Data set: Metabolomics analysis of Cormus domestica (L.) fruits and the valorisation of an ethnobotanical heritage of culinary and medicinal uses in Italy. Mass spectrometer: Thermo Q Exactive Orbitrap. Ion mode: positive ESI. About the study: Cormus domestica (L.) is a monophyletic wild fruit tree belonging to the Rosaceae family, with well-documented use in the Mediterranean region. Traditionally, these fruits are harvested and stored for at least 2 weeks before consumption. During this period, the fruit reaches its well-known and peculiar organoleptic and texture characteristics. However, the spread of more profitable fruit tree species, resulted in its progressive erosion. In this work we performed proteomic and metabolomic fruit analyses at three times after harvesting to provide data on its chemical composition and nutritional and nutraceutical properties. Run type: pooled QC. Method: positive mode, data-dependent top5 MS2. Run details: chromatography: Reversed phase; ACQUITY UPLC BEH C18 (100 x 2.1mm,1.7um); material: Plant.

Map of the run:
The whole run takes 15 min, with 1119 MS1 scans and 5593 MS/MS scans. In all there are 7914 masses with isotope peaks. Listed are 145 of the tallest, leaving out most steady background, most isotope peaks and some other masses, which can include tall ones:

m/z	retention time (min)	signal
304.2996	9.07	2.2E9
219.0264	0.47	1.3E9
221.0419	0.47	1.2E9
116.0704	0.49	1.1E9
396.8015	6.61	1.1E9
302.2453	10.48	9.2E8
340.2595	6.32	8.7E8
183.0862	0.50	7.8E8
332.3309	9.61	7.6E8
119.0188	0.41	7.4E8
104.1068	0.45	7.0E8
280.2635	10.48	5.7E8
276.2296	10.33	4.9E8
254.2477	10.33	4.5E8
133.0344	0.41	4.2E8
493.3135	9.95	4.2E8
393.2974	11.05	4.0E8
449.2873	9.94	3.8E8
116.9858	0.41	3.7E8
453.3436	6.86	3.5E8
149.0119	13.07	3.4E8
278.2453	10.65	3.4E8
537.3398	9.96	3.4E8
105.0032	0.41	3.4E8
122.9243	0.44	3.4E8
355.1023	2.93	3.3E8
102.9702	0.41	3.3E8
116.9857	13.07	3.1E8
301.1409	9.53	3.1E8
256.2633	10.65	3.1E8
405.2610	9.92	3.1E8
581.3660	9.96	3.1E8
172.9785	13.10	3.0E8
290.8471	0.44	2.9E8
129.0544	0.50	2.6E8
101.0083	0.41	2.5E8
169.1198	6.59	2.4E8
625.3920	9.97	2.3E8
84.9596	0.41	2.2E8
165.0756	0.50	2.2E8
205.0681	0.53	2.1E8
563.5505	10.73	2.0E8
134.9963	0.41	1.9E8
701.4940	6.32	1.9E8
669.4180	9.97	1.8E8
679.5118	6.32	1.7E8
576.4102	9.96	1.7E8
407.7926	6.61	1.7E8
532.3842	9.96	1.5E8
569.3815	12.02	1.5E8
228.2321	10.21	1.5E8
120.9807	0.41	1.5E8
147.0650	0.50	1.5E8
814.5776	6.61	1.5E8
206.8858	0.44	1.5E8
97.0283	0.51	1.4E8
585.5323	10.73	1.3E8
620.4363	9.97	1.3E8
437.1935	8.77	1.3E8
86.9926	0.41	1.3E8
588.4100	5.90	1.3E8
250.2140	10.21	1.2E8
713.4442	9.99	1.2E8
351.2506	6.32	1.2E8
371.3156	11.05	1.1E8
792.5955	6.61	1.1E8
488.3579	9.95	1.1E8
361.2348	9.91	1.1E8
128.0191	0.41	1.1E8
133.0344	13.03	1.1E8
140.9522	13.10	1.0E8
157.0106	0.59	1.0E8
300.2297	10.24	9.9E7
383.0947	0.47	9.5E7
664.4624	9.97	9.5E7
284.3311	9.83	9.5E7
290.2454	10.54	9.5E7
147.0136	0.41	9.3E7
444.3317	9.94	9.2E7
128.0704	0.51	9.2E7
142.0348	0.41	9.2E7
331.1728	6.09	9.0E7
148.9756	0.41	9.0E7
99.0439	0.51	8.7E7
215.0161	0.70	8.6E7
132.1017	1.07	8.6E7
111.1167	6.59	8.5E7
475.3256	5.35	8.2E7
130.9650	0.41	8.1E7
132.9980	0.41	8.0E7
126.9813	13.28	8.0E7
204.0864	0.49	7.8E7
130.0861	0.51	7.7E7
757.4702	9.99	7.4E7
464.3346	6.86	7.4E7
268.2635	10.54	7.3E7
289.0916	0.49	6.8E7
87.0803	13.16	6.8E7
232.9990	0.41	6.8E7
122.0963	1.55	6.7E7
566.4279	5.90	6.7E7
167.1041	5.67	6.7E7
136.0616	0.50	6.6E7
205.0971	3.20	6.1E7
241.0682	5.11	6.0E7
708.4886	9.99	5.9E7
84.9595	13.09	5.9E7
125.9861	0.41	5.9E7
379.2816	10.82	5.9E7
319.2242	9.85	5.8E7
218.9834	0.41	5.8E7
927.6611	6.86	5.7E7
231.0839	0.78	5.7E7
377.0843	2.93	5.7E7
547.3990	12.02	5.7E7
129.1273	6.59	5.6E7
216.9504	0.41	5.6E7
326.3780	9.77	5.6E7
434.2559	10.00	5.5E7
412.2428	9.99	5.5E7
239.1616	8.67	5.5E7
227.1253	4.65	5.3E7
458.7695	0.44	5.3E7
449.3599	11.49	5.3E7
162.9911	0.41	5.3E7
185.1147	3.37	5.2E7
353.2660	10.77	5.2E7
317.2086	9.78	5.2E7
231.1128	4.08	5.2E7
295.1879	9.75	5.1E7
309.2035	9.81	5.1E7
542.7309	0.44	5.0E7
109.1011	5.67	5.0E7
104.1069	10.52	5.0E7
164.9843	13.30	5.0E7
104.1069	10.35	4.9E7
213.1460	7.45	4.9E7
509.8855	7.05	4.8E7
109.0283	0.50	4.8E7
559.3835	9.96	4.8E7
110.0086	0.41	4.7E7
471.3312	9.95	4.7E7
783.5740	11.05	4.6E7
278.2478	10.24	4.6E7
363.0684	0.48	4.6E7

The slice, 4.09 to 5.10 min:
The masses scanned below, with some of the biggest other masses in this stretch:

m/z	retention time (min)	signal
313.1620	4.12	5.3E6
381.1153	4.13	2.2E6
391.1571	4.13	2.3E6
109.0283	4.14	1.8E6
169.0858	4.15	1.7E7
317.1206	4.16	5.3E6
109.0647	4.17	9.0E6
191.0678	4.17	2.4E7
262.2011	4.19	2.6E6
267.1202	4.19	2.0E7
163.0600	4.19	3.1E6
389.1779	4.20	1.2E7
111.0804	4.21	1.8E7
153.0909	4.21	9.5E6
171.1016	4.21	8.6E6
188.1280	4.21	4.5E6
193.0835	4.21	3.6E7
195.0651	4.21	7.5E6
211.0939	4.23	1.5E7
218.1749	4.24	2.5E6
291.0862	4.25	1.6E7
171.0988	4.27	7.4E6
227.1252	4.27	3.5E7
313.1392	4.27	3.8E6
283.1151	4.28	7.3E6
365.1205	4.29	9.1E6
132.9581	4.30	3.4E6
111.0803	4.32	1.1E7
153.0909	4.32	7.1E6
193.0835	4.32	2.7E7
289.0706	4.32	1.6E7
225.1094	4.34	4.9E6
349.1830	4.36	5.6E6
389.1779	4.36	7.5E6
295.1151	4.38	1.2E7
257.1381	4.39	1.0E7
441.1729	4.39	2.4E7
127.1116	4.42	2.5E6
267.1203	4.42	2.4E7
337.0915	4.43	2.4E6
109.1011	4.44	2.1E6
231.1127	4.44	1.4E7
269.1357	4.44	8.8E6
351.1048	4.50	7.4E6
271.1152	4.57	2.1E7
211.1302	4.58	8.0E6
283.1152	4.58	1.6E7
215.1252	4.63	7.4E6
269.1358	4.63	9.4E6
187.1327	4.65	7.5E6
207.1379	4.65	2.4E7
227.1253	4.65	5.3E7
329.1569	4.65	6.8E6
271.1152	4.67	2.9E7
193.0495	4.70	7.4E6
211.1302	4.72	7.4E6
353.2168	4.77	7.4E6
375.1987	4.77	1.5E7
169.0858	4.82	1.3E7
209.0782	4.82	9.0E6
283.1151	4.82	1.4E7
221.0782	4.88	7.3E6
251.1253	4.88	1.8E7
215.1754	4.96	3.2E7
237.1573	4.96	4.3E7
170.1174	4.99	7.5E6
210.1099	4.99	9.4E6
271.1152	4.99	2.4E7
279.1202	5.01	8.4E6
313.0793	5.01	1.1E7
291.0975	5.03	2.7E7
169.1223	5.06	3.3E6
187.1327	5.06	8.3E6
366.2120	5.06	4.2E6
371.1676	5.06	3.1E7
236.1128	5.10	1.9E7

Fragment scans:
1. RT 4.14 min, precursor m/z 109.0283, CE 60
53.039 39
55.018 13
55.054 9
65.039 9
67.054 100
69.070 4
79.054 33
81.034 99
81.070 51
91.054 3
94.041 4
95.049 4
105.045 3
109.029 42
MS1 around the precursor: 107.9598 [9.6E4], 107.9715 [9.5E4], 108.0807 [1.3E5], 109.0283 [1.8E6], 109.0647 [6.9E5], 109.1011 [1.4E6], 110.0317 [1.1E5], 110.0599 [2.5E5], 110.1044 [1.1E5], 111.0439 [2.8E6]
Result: The ion is C6H5O2+. The spectrum may be mixed.

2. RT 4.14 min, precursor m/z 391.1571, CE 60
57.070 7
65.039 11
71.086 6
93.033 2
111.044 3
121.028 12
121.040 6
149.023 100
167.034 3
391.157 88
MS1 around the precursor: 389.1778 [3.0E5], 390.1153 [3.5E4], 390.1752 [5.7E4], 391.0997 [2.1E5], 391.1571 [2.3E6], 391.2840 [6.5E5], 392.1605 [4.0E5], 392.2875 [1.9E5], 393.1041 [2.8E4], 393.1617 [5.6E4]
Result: Small ions: 71.086 C5H11+, 65.039 C5H5+, 57.070 C4H9+. Ranked ion formulas (unconfirmed): C15H28NaO10+, score 0.44; C21H27O5S+, score 0.29.

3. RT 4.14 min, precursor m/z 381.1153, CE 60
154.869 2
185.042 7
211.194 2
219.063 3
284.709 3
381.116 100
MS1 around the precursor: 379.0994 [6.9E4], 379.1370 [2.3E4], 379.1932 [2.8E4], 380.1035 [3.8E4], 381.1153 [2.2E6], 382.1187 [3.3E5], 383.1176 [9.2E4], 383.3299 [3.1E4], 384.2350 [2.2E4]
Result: The ion is C16H22NaO9+. (p = 0.97).
Possible structures for C16H22O9 [M+Na]+ (probability):
COc1cc(CCC(=O)O)ccc1OC1OC(CO)C(O)C(O)C1O, p=0.27
sweroside, C=CC1C(OC2OC(CO)C(O)C(O)C2O)OC=C2C(=O)OCCC21, p=0.04
not listed, p=0.69
Assigned peaks:
185.042: C6H10NaO5+
219.063: C10H12NaO4+
381.116: C16H22NaO9+ precursor

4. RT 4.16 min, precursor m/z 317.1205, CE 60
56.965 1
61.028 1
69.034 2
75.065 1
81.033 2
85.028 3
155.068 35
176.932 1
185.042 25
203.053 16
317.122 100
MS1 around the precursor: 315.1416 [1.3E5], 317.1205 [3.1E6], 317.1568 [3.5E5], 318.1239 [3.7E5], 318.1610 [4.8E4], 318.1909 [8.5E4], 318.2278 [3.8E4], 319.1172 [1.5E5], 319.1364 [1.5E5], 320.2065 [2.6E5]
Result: Likely formula C12H22O8 ([M+Na]+, ion C12H22NaO8+). (p = 1.00).
Assigned peaks:
69.034: C4H5O+
81.033: C5H5O+
85.028: C4H5O2+
155.068: C6H12NaO3+
185.042: C6H10NaO5+
203.053: C6H12NaO6+
317.122: C12H22NaO8+ precursor

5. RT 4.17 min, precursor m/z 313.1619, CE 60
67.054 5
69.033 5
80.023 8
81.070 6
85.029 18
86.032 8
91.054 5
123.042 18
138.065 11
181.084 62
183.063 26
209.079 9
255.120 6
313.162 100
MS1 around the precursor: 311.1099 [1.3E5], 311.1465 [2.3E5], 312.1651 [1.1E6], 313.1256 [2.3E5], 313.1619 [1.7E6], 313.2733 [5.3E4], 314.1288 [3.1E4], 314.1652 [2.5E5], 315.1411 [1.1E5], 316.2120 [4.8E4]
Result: Likely formula C14H26O6 ([M+Na]+, ion C14H26NaO6+). (p = 0.79).
Assigned peaks:
67.054: C5H7+
69.033: C4H5O+
81.070: C6H9+
85.029: C4H5O2+
91.054: C7H7+
123.042: C5H8NaO2+
181.084: C8H14NaO3+
183.063: C7H12NaO4+
209.079: C9H14NaO4+
255.120: C11H20NaO5+ (C3H6O lost)
313.162: C14H26NaO6+ precursor

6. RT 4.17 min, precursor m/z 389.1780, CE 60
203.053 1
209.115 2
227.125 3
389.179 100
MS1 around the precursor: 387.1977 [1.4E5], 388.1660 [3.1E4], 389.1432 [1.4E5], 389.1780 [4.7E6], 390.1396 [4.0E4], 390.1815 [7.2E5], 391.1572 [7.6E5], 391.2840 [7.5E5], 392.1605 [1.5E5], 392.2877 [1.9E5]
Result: Likely formula C16H30O9 ([M+Na]+, ion C16H30NaO9+). (p = 1.00).
Assigned peaks:
203.053: C6H12NaO6+
209.115: C10H18NaO3+
227.125: C10H20NaO4+
389.179: C16H30NaO9+ precursor

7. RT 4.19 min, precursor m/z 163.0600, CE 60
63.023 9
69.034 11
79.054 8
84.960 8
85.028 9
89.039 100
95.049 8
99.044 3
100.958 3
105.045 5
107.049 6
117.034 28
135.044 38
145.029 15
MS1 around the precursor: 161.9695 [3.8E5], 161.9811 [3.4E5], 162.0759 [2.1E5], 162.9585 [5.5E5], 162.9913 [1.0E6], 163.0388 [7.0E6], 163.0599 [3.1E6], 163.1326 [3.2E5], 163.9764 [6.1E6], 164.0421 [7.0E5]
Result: Best ion formula, uncertain: C6H11O5+. Much of the strong signal is not assigned to this ion. The spectrum may be mixed.

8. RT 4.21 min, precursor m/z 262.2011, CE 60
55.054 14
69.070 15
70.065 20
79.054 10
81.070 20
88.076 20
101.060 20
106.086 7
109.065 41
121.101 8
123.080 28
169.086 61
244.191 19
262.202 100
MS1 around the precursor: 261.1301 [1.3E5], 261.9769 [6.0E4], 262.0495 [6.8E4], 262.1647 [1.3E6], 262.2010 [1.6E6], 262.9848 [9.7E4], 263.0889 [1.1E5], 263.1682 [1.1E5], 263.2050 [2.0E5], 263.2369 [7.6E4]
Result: Best ion formula, uncertain: C13H28NO4+. (p = 0.73).
Assigned peaks:
55.054: C4H7+
69.070: C5H9+
79.054: C6H7+
81.070: C6H9+
101.060: C5H9O2+
109.065: C7H9O+
121.101: C9H13+
123.080: C8H11O+
244.191: C13H26NO3+ (H2O lost)
262.202: C13H28NO4+ precursor

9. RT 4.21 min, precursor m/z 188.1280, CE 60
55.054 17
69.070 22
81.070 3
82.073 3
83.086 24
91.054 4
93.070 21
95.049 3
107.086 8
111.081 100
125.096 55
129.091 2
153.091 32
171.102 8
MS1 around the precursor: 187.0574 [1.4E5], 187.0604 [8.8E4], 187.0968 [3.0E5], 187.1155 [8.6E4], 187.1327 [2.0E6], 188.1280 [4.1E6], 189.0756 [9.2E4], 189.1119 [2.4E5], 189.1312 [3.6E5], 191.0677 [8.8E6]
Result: The ion is C9H18NO3+. (p = 1.00).
Assigned peaks:
55.054: C4H7+
69.070: C5H9+
83.086: C6H11+
91.054: C7H7+
93.070: C7H9+
107.086: C8H11+
111.081: C7H11O+ (C2H7NO2 lost)
125.096: C8H13O+ (CH5NO2 lost)
153.091: C9H13O2+ (H2O + NH3 lost)
171.102: C9H15O3+ (NH3 lost)

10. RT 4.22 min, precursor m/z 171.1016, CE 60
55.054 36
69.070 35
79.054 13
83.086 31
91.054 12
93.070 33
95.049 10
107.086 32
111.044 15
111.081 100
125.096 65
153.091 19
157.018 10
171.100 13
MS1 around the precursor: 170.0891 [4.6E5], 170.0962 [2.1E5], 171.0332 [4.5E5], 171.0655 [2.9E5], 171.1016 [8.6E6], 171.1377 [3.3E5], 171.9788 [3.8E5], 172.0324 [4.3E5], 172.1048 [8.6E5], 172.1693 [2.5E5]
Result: Elutes with scan 9, and together they fit one molecule, C9H14O3, as [M+NH4]+ there and [M+H]+ here. That would make the ion C9H15O3+.
Assigned peaks:
55.054: C4H7+
69.070: C5H9+
79.054: C6H7+ (C3H8O3 lost)
83.086: C6H11+ (C3H4O3 lost)
91.054: C7H7+
93.070: C7H9+ (C2H6O3 lost)
95.049: C6H7O+ (C3H8O2 lost)
107.086: C8H11+ (CH2O2 + H2O lost)
111.044: C6H7O2+ (C3H8O lost)
111.081: C7H11O+ (C2H4O2 lost)
125.096: C8H13O+ (CH2O2 lost)
153.091: C9H13O2+ (H2O lost)
171.100: C9H15O3+ precursor

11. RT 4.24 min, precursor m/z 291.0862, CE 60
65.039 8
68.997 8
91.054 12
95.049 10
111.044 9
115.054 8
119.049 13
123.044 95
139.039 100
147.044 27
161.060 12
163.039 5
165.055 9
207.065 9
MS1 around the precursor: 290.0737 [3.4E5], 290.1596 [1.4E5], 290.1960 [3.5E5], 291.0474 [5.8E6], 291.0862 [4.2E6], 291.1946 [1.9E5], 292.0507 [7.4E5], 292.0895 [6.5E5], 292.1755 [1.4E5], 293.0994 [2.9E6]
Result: Level 2: epicatechin | C15H14O6 | [M+H]+ | c12c(O)cc(O)cc1OC(c1ccc(O)c(O)c1)C(O)C2 Alternative with the same formula: 3`,4,4`,5,7-Pentahydroxyflavan (Oc1cc(O)c2c(c1)OC(c1ccc(O)c(O)c1)CC2O).
Assigned peaks:
65.039: C5H5+
68.997: C3HO2+
91.054: C7H7+
95.049: C6H7O+
111.044: C6H7O2+
115.054: C9H7+
119.049: C8H7O+
123.044: C7H7O2+
139.039: C7H7O3+
147.044: C9H7O2+
161.060: C10H9O2+
163.039: C9H7O3+
165.055: C9H9O3+

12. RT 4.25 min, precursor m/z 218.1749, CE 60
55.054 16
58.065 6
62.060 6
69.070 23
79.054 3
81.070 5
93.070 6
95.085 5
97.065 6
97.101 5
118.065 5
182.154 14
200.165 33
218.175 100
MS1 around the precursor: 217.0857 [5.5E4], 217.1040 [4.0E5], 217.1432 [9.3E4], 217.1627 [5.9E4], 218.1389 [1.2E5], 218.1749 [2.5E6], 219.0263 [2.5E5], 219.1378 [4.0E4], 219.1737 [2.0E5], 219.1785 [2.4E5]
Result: [M+H]+ of C11H23NO3; best candidate, uncertain: 9-(2-hydroxyethylamino)nonanoic acid, O=C(O)CCCCCCCCNCCO. (p = 0.52).
Possible structures for C11H23NO3 [M+H]+ (probability):
9-(2-hydroxyethylamino)nonanoic acid, O=C(O)CCCCCCCCNCCO, p=0.52
not listed, p=0.48
Assigned peaks:
55.054: C4H7+
58.065: C3H8N+
62.060: C2H8NO+
69.070: C5H9+
79.054: C6H7+
81.070: C6H9+
93.070: C7H9+
95.085: C7H11+
97.065: C6H9O+
97.101: C7H13+
182.154: C11H20NO+ (2 H2O lost)
200.165: C11H22NO2+ (H2O lost)
218.175: C11H24NO3+ precursor

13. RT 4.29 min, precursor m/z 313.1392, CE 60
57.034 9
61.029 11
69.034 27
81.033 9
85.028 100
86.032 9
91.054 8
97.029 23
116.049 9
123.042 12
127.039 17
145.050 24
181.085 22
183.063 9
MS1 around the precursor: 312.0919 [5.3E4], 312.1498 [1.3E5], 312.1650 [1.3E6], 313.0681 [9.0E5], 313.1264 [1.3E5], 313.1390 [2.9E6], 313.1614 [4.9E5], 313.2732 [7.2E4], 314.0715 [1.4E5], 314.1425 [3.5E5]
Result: [M+NH4]+ of C14H17NO6; a weak lead is Prulaurasin, N#CC(OC1OC(CO)C(O)C(O)C1O)c1ccccc1 or something close to it. (p = 0.57).
Assigned peaks:
57.034: C3H5O+
61.029: C2H5O2+
69.034: C4H5O+
81.033: C5H5O+
85.028: C4H5O2+
91.054: C7H7+
97.029: C5H5O2+
116.049: C8H6N+
127.039: C6H7O3+
145.050: C6H9O4+

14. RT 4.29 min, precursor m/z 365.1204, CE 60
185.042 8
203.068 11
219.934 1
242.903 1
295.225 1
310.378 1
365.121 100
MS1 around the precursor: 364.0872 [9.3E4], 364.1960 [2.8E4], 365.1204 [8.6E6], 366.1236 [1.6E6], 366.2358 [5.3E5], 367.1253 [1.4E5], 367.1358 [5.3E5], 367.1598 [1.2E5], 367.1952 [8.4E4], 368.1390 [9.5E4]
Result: The ion is C16H22NaO8+. (p = 0.97).
Possible structures for C16H22O8 [M+Na]+ (probability):
Myzodendrone, CC(=O)CCc1ccc(O)c(OC2OC(CO)C(O)C(O)C2O)c1, p=0.11
COC(=O)CCc1ccc(OC2OC(CO)C(O)C(O)C2O)cc1, p=0.03
not listed, p=0.86
Assigned peaks:
185.042: C6H10NaO5+
203.068: C10H12NaO3+
365.121: C16H22NaO8+ precursor

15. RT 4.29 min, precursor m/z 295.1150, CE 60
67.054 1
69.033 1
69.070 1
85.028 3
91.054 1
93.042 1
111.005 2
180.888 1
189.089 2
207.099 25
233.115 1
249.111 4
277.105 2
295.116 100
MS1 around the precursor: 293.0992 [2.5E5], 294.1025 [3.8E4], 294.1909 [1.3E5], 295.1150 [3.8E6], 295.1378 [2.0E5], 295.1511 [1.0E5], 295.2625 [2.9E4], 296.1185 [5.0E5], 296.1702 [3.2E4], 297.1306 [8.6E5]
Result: Likely formula C13H20O6 ([M+Na]+, ion C13H20NaO6+). (p = 0.96).
Assigned peaks:
85.028: C4H5O2+
91.054: C7H7+
111.005: C3H4NaO3+
189.089: C10H14NaO2+
207.099: C10H16NaO3+ (C3H4O3 lost)
249.111: C12H18NaO4+ (CH2O2 lost)
277.105: C13H18NaO5+ (H2O lost)
295.116: C13H20NaO6+ precursor

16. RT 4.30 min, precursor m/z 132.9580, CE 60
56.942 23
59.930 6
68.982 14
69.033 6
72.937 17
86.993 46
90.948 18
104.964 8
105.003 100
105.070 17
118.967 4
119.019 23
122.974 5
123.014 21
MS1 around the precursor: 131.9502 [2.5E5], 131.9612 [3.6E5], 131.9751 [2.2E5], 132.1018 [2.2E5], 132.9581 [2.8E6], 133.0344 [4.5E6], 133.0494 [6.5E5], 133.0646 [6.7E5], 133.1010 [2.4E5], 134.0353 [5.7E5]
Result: Not annotated. The spectrum may be mixed.

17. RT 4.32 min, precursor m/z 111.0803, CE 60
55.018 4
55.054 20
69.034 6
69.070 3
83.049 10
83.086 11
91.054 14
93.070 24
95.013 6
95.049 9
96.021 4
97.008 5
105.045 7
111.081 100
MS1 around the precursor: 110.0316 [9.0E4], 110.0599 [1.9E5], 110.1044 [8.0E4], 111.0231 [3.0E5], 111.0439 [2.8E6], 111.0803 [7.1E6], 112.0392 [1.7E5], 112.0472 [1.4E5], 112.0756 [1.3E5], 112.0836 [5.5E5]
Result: The ion is C7H11O+. May be an in-source fragment. (p = 1.00).
Assigned peaks:
55.018: C3H3O+ (C4H8 lost)
55.054: C4H7+ (C3H4O lost)
69.034: C4H5O+ (C3H6 lost)
69.070: C5H9+ (C2H2O lost)
83.049: C5H7O+ (C2H4 lost)
83.086: C6H11+ (CO lost)
93.070: C7H9+ (H2O lost)
95.049: C6H7O+ (CH4 lost)
111.081: C7H11O+ precursor

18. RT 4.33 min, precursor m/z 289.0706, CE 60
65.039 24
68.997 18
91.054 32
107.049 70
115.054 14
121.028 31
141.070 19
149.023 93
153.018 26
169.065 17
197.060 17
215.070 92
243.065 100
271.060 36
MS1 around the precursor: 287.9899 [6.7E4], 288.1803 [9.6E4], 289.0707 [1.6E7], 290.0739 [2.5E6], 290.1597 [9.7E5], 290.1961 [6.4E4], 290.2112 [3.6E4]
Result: [M+H]+ of C15H12O6. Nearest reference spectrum Dihydrokaempferol, O=C1c2c(O)cc(O)cc2OC(c2ccc(O)cc2)C1O; the fit is partial, so an isomer is as likely. The spectrum does not separate it from Maesopsin (O=C1c2c(O)cc(O)cc2OC1(O)Cc1ccc(O)cc1).
Assigned peaks:
65.039: C5H5+
68.997: C3HO2+
91.054: C7H7+
107.049: C7H7O+
115.054: C9H7+
121.028: C7H5O2+
141.070: C11H9+
149.023: C8H5O3+
153.018: C7H5O4+
169.065: C12H9O+
197.060: C13H9O2+ (C2H4O4 lost)
215.070: C13H11O3+ (C2H2O3 lost)
243.065: C14H11O4+ (CH2O2 lost)
271.060: C15H11O5+ (H2O lost)

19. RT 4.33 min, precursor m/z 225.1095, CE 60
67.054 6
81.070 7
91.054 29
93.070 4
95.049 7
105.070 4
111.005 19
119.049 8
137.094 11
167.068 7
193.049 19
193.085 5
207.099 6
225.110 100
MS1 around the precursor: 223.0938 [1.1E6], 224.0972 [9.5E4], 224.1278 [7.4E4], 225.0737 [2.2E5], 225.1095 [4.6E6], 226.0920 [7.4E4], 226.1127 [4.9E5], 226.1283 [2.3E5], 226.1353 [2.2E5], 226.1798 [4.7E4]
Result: Likely formula C10H18O4 ([M+Na]+, ion C10H18NaO4+). (p = 0.94).
Assigned peaks:
67.054: C5H7+
81.070: C6H9+
91.054: C7H7+
93.070: C7H9+
95.049: C6H7O+
105.070: C8H9+
111.005: C3H4NaO3+
119.049: C8H7O+
137.094: C7H14NaO+ (C3H4O3 lost)
167.068: C7H12NaO3+ (C3H6O lost)
193.085: C9H14NaO3+ (CH4O lost)
207.099: C10H16NaO3+ (H2O lost)
225.110: C10H18NaO4+ precursor

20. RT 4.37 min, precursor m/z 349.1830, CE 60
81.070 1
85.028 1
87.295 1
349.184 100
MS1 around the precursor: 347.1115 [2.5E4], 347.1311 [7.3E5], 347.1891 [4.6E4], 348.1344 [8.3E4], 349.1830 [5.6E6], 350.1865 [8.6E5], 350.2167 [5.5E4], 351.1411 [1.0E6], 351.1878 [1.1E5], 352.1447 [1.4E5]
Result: The ion is C14H30NaO8+. Another ion of the same compound would help confirm this.

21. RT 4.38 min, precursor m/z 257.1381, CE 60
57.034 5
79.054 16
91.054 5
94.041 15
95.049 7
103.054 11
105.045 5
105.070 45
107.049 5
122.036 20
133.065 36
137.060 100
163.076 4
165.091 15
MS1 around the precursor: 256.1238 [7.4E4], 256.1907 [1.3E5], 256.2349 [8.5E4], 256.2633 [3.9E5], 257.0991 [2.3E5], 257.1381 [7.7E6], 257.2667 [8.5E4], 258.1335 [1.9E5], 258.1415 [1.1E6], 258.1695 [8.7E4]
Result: Likely formula C13H20O5 ([M+H]+, ion C13H21O5+). (p = 1.00).
Possible structures for C13H20O5 [M+H]+ (probability):
2-[4-(3-Hydroxypropyl)-2-methoxyphenoxy]-1,3-propanediol, COc1cc(CCCO)ccc1OC(CO)CO, p=0.50
not listed, p=0.50
Assigned peaks:
57.034: C3H5O+
79.054: C6H7+
91.054: C7H7+
94.041: C6H6O+•
95.049: C6H7O+
103.054: C8H7+
105.070: C8H9+
107.049: C7H7O+
122.036: C7H6O2+•
133.065: C9H9O+
137.060: C8H9O2+
165.091: C10H13O2+ (C3H8O3 lost)

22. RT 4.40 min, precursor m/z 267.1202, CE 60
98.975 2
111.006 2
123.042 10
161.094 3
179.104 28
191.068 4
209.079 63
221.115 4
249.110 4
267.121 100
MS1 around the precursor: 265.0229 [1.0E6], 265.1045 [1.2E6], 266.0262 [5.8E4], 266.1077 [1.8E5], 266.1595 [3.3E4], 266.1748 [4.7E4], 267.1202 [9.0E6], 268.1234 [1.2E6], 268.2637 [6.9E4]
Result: Likely formula C12H20O5 ([M+Na]+, ion C12H20NaO5+). (p = 0.91).
Assigned peaks:
123.042: C5H8NaO2+
161.094: C9H14NaO+
179.104: C9H16NaO2+ (C3H4O3 lost)
191.068: C9H12NaO3+ (C3H8O2 lost)
209.079: C9H14NaO4+ (C3H6O lost)
221.115: C11H18NaO3+ (CH2O2 lost)
249.110: C12H18NaO4+ (H2O lost)
267.121: C12H20NaO5+ precursor

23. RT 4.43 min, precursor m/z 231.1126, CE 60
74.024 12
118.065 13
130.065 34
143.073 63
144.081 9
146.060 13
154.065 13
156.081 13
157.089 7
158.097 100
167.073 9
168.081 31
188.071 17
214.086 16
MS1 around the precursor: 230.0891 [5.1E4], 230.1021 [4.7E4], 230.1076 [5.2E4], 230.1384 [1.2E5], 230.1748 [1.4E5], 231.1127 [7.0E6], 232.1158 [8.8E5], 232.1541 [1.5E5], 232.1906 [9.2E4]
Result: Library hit: Tetrahydroharman-3-carboxylic acid; C13H14N2O2; [M+H]+; CC1NC(C(=O)O)Cc2c1[nH]c1ccccc21.
Assigned peaks:
74.024: C2H4NO2+
118.065: C8H8N+
130.065: C9H8N+ indolylmethyl (quinolinium)
143.073: C10H9N+•
144.081: C10H10N+ (C3H5NO2 lost)
146.060: C9H8NO+ (C4H7NO lost)
154.065: C11H8N+ (C2H7NO2 lost)
156.081: C11H10N+ (C2H5NO2 lost)
158.097: C11H12N+ (C2H3NO2 lost)
168.081: C12H10N+ (CH5NO2 lost)
188.071: C11H10NO2+ (C2H5N lost)
214.086: C13H12NO2+ (NH3 lost)

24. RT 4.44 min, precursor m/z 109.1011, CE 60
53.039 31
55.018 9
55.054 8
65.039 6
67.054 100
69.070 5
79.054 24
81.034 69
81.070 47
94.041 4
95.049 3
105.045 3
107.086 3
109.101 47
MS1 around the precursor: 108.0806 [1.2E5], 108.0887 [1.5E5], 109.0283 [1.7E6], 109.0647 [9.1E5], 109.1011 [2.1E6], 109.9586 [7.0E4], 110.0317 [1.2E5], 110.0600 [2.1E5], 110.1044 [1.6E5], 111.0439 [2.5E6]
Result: The ion is C8H13+. (p = 1.00).
Assigned peaks:
53.039: C4H5+ (C4H8 lost)
55.054: C4H7+ (C4H6 lost)
65.039: C5H5+ (C3H8 lost)
67.054: C5H7+ (C3H6 lost)
69.070: C5H9+ (C3H4 lost)
79.054: C6H7+ (C2H6 lost)
81.070: C6H9+ (C2H4 lost)
109.101: C8H13+ precursor

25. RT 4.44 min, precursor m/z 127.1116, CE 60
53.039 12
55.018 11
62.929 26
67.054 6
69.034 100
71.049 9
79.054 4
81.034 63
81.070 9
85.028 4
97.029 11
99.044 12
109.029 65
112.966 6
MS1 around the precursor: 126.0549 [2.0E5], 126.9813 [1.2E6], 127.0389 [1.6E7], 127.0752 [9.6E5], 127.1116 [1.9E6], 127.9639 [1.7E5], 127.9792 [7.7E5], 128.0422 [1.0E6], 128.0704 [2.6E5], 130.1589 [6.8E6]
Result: Likely formula C8H14O ([M+H]+, ion C8H15O+). Much of the strong signal is not assigned to this ion. The spectrum may be mixed.

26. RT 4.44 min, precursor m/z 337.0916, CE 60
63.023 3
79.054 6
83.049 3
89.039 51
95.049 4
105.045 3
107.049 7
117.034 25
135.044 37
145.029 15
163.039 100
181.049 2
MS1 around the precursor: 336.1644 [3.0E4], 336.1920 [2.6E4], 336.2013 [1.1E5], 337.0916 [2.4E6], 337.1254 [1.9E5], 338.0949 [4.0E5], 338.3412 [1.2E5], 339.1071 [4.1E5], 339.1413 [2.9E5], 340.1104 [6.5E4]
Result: The ion is C16H17O8+. (p = 1.00).
Assigned peaks:
79.054: C6H7+
89.039: C7H5+
107.049: C7H7O+
117.034: C8H5O+
135.044: C8H7O2+
145.029: C9H5O2+
163.039: C9H7O3+

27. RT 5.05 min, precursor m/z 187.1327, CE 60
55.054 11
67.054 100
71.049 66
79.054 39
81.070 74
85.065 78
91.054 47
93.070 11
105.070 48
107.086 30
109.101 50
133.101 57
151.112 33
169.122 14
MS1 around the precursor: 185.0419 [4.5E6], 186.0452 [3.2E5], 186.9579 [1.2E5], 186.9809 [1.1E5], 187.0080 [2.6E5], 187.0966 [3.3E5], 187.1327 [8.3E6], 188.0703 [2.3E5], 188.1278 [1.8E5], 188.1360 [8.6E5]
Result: The ion is C10H19O3+. (p = 0.94).
Assigned peaks:
55.054: C4H7+
67.054: C5H7+
71.049: C4H7O+
79.054: C6H7+
81.070: C6H9+
85.065: C5H9O+
91.054: C7H7+
93.070: C7H9+
105.070: C8H9+
107.086: C8H11+
109.101: C8H13+ (C2H6O3 lost)
133.101: C10H13+ (3 H2O lost)
151.112: C10H15O+ (2 H2O lost)
169.122: C10H17O2+ (H2O lost)

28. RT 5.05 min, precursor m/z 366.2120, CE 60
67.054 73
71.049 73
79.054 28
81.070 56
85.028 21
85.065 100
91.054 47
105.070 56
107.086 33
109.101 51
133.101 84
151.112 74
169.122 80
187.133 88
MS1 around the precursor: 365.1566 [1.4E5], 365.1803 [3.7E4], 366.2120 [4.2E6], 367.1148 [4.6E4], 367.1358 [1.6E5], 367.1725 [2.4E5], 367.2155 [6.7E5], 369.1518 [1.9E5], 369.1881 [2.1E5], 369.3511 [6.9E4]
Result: Likely formula C16H28O8 ([M+NH4]+, ion C16H32NO8+). (p = 0.98).
Assigned peaks:
67.054: C5H7+
71.049: C4H7O+
79.054: C6H7+
81.070: C6H9+
85.028: C4H5O2+
85.065: C5H9O+
91.054: C7H7+
105.070: C8H9+
107.086: C8H11+
109.101: C8H13+
133.101: C10H13+
151.112: C10H15O+
169.122: C10H17O2+
187.133: C10H19O3+

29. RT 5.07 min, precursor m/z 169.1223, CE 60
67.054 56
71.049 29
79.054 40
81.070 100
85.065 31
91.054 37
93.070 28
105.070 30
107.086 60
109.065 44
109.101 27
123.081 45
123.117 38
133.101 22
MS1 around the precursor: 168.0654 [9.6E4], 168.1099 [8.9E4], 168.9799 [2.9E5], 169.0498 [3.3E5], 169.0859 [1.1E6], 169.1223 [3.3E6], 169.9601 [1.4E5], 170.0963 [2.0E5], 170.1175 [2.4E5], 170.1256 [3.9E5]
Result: Elutes with scan 28, whose fragments include this mass, so it may be a piece broken off in the ion source. Going by this scan only: Formula only (level 4): ion C10H17O2+; adduct uncertain.
Assigned peaks:
67.054: C5H7+
71.049: C4H7O+ (C6H10O lost)
79.054: C6H7+ (C4H10O2 lost)
81.070: C6H9+ (C4H8O2 lost)
85.065: C5H9O+ (C5H8O lost)
91.054: C7H7+
93.070: C7H9+ (C3H8O2 lost)
105.070: C8H9+
107.086: C8H11+ (C2H6O2 lost)
109.065: C7H9O+ (C3H8O lost)
109.101: C8H13+ (C2H4O2 lost)
123.081: C8H11O+ (C2H6O lost)
123.117: C9H15+ (CH2O2 lost)
133.101: C10H13+ (2 H2O lost)

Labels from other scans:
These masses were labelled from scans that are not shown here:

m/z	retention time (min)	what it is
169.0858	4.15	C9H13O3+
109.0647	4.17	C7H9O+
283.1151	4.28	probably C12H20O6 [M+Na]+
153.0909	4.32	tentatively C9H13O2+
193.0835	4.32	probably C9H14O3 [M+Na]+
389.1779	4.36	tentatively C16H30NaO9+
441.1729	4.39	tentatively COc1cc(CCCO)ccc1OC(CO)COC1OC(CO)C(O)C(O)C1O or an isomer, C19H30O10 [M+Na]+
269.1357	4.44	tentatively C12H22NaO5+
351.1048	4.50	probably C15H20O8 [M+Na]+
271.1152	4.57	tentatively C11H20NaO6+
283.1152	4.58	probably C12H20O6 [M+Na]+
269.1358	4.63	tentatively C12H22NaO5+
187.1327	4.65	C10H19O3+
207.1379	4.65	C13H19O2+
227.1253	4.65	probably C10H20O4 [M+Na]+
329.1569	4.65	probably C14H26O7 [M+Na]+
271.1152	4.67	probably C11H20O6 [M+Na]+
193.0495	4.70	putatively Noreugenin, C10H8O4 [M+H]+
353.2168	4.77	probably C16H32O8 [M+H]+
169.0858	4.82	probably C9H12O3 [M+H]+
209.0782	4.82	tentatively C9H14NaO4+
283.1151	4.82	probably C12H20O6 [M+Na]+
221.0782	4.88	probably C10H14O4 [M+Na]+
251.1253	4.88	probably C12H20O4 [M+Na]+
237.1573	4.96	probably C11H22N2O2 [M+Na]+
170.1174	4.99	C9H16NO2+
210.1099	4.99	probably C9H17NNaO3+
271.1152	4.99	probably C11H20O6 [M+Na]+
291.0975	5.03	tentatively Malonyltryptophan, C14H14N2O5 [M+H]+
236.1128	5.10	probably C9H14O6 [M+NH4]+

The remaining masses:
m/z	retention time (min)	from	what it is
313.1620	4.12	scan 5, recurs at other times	probably C14H26O6 [M+Na]+ (perhaps background, or a peak's tail)
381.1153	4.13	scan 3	C16H22NaO9+
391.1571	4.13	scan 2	not assigned
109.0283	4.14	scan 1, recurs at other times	probably C6H5O2+ (the spectrum may be mixed) (perhaps background, or a peak's tail)
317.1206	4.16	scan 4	probably C12H22O8 [M+Na]+
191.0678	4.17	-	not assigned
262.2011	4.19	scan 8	tentatively C13H28NO4+
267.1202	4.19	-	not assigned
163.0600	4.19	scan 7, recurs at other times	tentatively C6H11O5+ (the spectrum may be mixed) (perhaps background, or a peak's tail)
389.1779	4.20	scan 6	probably C16H30O9 [M+Na]+
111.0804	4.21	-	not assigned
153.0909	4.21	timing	probably [M+H-H2O]+ of the molecule that gives 171.1016 (C9H14O3)
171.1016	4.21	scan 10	probably C9H14O3 [M+H]+
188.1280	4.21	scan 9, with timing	probably [M+NH4]+ of the molecule that gives 171.1016 (C9H14O3)
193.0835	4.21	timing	probably [M+Na]+ of the molecule that gives 171.1016 (C9H14O3)
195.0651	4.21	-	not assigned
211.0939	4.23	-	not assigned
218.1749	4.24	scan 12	tentatively 9-(2-hydroxyethylamino)nonanoic acid, C11H23NO3 [M+H]+
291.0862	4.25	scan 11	putatively epicatechin or an isomer, C15H14O6 [M+H]+
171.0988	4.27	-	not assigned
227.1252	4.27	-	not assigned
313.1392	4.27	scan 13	tentatively Prulaurasin or an isomer, C14H17NO6 [M+NH4]+
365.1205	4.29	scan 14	C16H22NaO8+
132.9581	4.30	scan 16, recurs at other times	not assigned (perhaps background, or a peak's tail)
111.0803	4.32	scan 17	C7H11O+
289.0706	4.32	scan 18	tentatively Dihydrokaempferol or an isomer, C15H12O6 [M+H]+
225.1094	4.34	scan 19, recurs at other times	probably C10H18O4 [M+Na]+ (perhaps background, or a peak's tail)
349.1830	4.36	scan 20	probably C14H30NaO8+, in a PEG-type series, so probably a contaminant
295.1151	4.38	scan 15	probably C13H20O6 [M+Na]+
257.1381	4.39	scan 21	probably C13H20O5 [M+H]+
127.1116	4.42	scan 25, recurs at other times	probably C8H14O [M+H]+ (the spectrum may be mixed) (perhaps background, or a peak's tail)
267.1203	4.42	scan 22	probably C12H20O5 [M+Na]+
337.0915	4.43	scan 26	C16H17O8+
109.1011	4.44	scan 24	C8H13+
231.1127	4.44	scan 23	putatively Tetrahydroharman-3-carboxylic acid, C13H14N2O2 [M+H]+
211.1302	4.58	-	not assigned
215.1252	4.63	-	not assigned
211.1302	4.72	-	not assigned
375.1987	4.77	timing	probably [M+Na]+ of the molecule that gives 353.2168 (C16H32O8)
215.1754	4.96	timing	probably [M+H]+ of the molecule that gives 237.1573 (C11H22N2O2)
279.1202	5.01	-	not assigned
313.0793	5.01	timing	probably [M+Na]+ of the molecule that gives 291.0975 (tentatively Malonyltryptophan)
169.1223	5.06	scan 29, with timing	C10H17O2+, probably an in-source fragment of the molecule that gives 366.2120 (C16H28O8)
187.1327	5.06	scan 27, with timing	C10H19O3+, probably an in-source fragment of the molecule that gives 366.2120 (C16H28O8)
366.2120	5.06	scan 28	probably C16H28O8 [M+NH4]+
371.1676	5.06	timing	probably [M+Na]+ of the molecule that gives 366.2120 (C16H28O8)

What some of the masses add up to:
- At 4.21 min, 4 masses probably come from one molecule, C9H14O3: 171.1016 [M+H]+, 193.0835 [M+Na]+, 188.1280 [M+NH4]+ and 153.0909 [M+H-H2O]+.
- At 4.77 min, 2 masses probably come from one molecule, C16H32O8: 353.2168 [M+H]+ and 375.1987 [M+Na]+.
- At 4.96 min, 2 masses probably come from one molecule, C11H22N2O2: 237.1573 [M+Na]+ and 215.1754 [M+H]+.
- At 5.03 min, 2 masses probably come from one molecule, tentatively Malonyltryptophan (C14H14N2O5): 291.0975 [M+H]+ and 313.0793 [M+Na]+.
- At 5.06 min, 4 masses probably come from one molecule, C16H28O8: 366.2120 [M+NH4]+, 371.1676 [M+Na]+, 169.1223 fragment and 187.1327 fragment.